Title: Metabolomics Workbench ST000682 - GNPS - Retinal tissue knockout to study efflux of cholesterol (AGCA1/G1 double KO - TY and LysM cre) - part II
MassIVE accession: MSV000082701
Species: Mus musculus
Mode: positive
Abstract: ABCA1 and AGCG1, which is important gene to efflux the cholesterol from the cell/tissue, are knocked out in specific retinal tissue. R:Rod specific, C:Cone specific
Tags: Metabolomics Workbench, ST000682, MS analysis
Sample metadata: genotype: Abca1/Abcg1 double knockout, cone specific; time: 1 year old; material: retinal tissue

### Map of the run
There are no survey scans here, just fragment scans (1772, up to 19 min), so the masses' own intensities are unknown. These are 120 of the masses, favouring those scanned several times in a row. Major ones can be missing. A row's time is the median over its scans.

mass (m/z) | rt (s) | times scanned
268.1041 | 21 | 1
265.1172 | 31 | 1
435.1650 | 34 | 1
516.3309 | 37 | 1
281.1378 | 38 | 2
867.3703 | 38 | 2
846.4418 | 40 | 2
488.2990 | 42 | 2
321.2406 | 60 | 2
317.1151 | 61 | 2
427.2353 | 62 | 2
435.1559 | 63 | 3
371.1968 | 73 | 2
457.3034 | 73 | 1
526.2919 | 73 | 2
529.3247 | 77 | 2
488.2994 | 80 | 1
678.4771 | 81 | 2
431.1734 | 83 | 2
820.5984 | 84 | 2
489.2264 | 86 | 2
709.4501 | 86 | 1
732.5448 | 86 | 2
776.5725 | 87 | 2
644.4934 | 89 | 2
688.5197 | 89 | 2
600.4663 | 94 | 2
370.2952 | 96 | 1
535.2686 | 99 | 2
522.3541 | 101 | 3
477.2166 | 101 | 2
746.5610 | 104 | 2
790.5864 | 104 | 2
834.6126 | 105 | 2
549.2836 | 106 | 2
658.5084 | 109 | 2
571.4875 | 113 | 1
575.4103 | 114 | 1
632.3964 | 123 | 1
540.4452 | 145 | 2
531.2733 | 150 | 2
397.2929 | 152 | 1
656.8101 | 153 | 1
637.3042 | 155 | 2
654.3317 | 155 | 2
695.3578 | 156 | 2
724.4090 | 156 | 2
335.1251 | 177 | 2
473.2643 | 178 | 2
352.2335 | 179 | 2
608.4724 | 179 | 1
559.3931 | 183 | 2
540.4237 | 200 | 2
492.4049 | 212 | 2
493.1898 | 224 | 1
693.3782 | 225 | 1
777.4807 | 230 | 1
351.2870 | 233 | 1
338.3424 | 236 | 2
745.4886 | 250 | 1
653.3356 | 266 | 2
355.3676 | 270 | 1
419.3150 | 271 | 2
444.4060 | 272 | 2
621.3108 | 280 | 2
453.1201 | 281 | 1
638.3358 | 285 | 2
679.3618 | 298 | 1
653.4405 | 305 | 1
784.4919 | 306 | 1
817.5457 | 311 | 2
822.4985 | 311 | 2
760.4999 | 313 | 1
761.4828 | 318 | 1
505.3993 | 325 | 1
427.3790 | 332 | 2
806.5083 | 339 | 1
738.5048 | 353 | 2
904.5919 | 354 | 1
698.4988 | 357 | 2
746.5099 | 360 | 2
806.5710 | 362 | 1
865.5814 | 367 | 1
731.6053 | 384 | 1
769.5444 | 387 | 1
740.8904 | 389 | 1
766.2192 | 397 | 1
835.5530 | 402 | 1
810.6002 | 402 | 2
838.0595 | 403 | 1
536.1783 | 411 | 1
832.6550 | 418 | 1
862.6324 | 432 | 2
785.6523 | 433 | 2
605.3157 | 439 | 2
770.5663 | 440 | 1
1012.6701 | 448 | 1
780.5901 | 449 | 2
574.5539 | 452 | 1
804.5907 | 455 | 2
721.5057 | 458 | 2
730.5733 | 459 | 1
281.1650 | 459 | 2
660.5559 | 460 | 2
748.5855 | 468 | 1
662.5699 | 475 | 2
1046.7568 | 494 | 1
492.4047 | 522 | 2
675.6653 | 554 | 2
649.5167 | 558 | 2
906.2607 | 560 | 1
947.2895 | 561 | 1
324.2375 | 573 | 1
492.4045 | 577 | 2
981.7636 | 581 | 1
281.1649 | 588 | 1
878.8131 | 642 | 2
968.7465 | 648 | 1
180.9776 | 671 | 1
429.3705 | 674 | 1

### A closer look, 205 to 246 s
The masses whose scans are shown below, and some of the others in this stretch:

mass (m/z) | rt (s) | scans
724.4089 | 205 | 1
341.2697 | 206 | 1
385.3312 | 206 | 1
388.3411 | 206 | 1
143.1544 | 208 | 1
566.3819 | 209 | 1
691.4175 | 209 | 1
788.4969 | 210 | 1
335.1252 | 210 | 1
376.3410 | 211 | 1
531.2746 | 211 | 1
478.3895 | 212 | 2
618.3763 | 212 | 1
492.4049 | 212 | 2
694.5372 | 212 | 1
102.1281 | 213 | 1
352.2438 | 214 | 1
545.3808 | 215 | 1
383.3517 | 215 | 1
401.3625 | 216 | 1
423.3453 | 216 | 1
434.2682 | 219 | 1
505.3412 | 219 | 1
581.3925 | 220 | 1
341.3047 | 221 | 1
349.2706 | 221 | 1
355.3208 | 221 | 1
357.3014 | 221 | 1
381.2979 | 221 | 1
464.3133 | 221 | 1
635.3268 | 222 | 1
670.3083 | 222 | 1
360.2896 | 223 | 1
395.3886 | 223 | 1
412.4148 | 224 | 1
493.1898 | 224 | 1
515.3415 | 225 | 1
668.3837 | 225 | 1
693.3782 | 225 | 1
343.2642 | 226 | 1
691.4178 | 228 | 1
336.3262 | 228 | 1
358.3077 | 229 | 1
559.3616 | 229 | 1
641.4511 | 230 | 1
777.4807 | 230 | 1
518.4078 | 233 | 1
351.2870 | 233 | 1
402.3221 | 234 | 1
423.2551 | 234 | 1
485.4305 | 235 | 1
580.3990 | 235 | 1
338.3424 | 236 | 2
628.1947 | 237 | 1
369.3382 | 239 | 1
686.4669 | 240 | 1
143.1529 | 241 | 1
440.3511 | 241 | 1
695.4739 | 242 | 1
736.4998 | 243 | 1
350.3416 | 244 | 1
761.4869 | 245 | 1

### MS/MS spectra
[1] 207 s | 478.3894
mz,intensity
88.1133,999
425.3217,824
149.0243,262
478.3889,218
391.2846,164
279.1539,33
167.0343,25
Best ion formula, uncertain: C29H52NO4+. This spectrum alone may not be enough to confirm it.

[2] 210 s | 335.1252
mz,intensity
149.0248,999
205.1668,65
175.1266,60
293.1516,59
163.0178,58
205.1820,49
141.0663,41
The ion is C19H20NaO4+. Another ion of the same compound would help confirm this.

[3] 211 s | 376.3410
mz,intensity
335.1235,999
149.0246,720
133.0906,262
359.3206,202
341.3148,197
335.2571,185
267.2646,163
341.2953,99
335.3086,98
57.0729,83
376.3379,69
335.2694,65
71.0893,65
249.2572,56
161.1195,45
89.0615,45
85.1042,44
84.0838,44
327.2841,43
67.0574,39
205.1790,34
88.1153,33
Best ion formula, uncertain: C21H46NO4+. A better scan would help confirm this. Some main peaks are unassigned, so the spectrum may be mixed.

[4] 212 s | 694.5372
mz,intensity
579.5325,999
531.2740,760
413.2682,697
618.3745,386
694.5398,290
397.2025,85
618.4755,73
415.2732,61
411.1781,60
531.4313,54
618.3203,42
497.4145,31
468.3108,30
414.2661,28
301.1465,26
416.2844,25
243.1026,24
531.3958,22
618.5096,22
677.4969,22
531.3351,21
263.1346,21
Best ion formula, uncertain: C37H77NO8P+.

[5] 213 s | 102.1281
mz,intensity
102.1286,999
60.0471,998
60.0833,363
Best ion formula, uncertain: C6H16N+. Some main peaks are unassigned, so the spectrum may be mixed.

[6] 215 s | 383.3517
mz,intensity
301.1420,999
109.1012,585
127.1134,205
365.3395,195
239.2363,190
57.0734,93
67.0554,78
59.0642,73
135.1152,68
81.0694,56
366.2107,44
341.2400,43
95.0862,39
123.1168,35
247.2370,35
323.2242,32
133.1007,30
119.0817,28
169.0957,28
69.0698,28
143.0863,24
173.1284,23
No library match. No formula scored well. By mass alone: 109.1012 C8H13+, 81.0694 C6H9+.

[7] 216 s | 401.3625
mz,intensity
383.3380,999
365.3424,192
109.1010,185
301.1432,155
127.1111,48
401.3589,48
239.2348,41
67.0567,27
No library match. No formula scored well. Mass differences fit 2 H2O to 365.3424. By mass alone: 109.1010 C8H13+.

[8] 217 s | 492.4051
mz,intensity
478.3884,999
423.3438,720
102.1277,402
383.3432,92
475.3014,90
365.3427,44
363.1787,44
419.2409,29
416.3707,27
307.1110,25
Best ion formula, uncertain: C30H54NO4+. (p = 0.72)

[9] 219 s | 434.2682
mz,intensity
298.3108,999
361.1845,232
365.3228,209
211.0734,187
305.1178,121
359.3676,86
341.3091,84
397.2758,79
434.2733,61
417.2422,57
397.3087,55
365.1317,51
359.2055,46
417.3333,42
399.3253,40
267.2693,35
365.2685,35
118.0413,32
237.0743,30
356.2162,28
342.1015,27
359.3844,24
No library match. Ranked ion formulas (unconfirmed): C20H40N3O5S+ 0.27.

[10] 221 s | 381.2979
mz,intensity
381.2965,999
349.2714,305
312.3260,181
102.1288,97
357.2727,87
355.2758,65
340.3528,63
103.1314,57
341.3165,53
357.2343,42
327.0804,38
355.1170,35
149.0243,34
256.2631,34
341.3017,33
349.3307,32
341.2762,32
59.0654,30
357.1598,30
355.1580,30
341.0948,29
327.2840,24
Best ion formula, uncertain: C21H42NaO4+. Another ion of the same compound would help confirm this.

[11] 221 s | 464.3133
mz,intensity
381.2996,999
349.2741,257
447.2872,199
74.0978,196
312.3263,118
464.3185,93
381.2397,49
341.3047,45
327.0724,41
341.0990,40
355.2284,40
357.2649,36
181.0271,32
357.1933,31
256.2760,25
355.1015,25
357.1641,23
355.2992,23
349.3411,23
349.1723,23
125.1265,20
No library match. Ranked ion formulas (unconfirmed): C23H47NO6P+ 0.67; C25H42N3O5+ 0.19. Mass differences fit NH3 to 447.2872.

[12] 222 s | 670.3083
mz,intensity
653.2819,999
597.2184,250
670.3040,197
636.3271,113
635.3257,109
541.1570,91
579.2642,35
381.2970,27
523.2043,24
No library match. Ranked ion formulas (unconfirmed): C36H43F3N3O6+ 0.11. Mass differences fit NH3 to 653.2819.

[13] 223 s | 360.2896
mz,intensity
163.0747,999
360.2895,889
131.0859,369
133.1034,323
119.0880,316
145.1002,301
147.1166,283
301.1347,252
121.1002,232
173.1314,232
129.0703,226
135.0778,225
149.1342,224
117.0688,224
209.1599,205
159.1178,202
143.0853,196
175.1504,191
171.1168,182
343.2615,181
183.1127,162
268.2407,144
Best ion formula, uncertain: C23H38NO2+. A better scan would help confirm this.

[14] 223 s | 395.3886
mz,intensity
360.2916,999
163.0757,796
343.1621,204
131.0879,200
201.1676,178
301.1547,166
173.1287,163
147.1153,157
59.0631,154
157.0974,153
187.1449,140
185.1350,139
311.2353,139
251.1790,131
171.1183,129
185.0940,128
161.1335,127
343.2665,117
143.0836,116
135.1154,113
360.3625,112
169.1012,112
Best ion formula, uncertain: C26H51O2+. Another ion of the same compound would help confirm this. Some main peaks are unassigned, so the spectrum may be mixed.

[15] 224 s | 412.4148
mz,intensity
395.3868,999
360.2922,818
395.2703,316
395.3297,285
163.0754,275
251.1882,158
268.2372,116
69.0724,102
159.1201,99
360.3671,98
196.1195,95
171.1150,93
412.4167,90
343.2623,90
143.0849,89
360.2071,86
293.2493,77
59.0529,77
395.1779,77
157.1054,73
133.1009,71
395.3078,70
The ion is C26H54NO2+. Some main peaks are unassigned, so the spectrum may be mixed.

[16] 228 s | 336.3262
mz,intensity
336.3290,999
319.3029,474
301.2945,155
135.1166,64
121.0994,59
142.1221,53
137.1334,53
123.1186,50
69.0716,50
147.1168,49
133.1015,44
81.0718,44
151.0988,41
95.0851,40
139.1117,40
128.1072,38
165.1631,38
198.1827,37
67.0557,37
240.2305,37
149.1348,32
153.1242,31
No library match. No formula scored well. By mass alone: 137.1334 C10H17+, 135.1166 C10H15+, 133.1015 C10H13+, 128.1072 C7H14NO+, 95.0851 C7H11+.

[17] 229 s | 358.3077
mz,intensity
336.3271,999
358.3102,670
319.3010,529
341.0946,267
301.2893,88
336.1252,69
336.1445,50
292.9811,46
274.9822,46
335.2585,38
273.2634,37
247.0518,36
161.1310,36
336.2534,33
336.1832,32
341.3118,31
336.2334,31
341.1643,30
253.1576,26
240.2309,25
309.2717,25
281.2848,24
Best ion formula, uncertain: C22H41NNaO+. Another ion of the same compound would help confirm this.

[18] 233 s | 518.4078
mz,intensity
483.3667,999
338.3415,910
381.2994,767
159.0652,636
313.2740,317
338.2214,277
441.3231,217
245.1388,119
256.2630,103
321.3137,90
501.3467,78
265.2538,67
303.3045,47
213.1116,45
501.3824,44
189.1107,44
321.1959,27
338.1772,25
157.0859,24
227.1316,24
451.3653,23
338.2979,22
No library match. Ranked ion formulas (unconfirmed): C28H56NO7+ 0.18.

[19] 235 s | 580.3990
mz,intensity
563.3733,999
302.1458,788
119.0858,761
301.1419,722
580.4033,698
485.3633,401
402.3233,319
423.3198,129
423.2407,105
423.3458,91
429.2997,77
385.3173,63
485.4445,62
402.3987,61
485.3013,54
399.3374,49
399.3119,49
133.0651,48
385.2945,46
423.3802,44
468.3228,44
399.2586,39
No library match. No formula scored well. Mass differences fit NH3 to 563.3733. By mass alone: 119.0858 C9H11+.

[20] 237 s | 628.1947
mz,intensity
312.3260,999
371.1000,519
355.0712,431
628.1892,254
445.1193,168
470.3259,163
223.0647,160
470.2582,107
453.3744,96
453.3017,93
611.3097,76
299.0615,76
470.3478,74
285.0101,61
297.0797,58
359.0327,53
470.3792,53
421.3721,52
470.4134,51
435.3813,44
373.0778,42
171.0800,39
Likely siloxane background ion. A better scan would help confirm this. (p = 0.93)

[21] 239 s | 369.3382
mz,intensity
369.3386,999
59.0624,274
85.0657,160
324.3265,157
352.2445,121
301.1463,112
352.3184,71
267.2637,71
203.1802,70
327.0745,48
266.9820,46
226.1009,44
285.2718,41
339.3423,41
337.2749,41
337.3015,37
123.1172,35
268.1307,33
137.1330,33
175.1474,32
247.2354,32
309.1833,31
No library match. No formula scored well. By mass alone: 137.1330 C10H17+, 123.1172 C9H15+, 85.0657 C5H9O+.

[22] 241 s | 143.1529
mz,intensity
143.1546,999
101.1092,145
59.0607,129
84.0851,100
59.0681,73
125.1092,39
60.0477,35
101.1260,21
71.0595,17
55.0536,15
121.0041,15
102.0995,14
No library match. No formula scored well. By mass alone: 59.0607 C2H7N2+, 55.0536 C4H7+.

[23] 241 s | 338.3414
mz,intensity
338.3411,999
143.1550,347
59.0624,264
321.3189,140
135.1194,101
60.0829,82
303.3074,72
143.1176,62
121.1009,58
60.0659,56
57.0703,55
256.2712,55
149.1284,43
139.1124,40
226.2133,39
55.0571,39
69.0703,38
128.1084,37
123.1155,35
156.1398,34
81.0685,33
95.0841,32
The ion is C22H44NO+.

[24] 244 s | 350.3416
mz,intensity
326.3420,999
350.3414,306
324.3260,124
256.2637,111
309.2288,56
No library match. Ranked ion formulas (unconfirmed): C23H44NO+ 0.82. If right, neutral C23H43NO, [M+H]+.

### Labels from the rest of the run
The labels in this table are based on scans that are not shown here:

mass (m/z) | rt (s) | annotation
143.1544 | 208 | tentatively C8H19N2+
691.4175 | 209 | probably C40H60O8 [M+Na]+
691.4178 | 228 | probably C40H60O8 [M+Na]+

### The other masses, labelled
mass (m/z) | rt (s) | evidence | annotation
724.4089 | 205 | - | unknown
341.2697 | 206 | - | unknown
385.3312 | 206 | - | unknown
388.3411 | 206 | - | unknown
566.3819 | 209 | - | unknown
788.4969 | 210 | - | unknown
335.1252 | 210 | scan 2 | probably C19H20NaO4+
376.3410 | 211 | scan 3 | tentatively C21H46NO4+ (the spectrum may be mixed)
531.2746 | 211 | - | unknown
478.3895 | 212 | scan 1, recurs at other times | tentatively C29H52NO4+ (perhaps background, or a peak's tail)
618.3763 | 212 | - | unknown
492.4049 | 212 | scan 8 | tentatively C30H54NO4+
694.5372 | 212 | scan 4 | tentatively C37H77NO8P+
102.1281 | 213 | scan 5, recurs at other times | tentatively C6H16N+ (the spectrum may be mixed) (perhaps background, or a peak's tail)
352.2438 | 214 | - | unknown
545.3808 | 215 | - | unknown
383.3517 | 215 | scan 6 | unknown
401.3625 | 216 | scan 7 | unknown
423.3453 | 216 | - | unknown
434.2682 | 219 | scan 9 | unknown
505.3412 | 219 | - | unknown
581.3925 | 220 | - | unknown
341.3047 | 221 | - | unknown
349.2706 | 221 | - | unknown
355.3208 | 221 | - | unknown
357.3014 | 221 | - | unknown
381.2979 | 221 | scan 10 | tentatively C21H42NaO4+
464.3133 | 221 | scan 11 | unknown
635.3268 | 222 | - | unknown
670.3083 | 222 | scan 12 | unknown
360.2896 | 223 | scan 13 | tentatively C23H38NO2+
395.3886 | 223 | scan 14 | tentatively C26H51O2+ (the spectrum may be mixed)
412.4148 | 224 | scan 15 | probably C26H54NO2+ (the spectrum may be mixed)
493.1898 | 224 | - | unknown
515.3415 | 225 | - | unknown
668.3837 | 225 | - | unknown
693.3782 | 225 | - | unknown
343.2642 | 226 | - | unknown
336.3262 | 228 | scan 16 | unknown
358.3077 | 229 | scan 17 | tentatively C22H41NNaO+
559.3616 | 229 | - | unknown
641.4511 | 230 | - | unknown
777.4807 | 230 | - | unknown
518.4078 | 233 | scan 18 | unknown
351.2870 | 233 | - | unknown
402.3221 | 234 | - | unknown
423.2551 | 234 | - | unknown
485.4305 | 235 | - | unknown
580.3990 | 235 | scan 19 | unknown
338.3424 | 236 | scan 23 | probably C22H44NO+
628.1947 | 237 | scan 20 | probably a siloxane background ion
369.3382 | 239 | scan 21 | unknown
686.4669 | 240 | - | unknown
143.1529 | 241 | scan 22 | unknown
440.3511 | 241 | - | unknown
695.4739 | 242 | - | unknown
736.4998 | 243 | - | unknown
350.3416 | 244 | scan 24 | unknown
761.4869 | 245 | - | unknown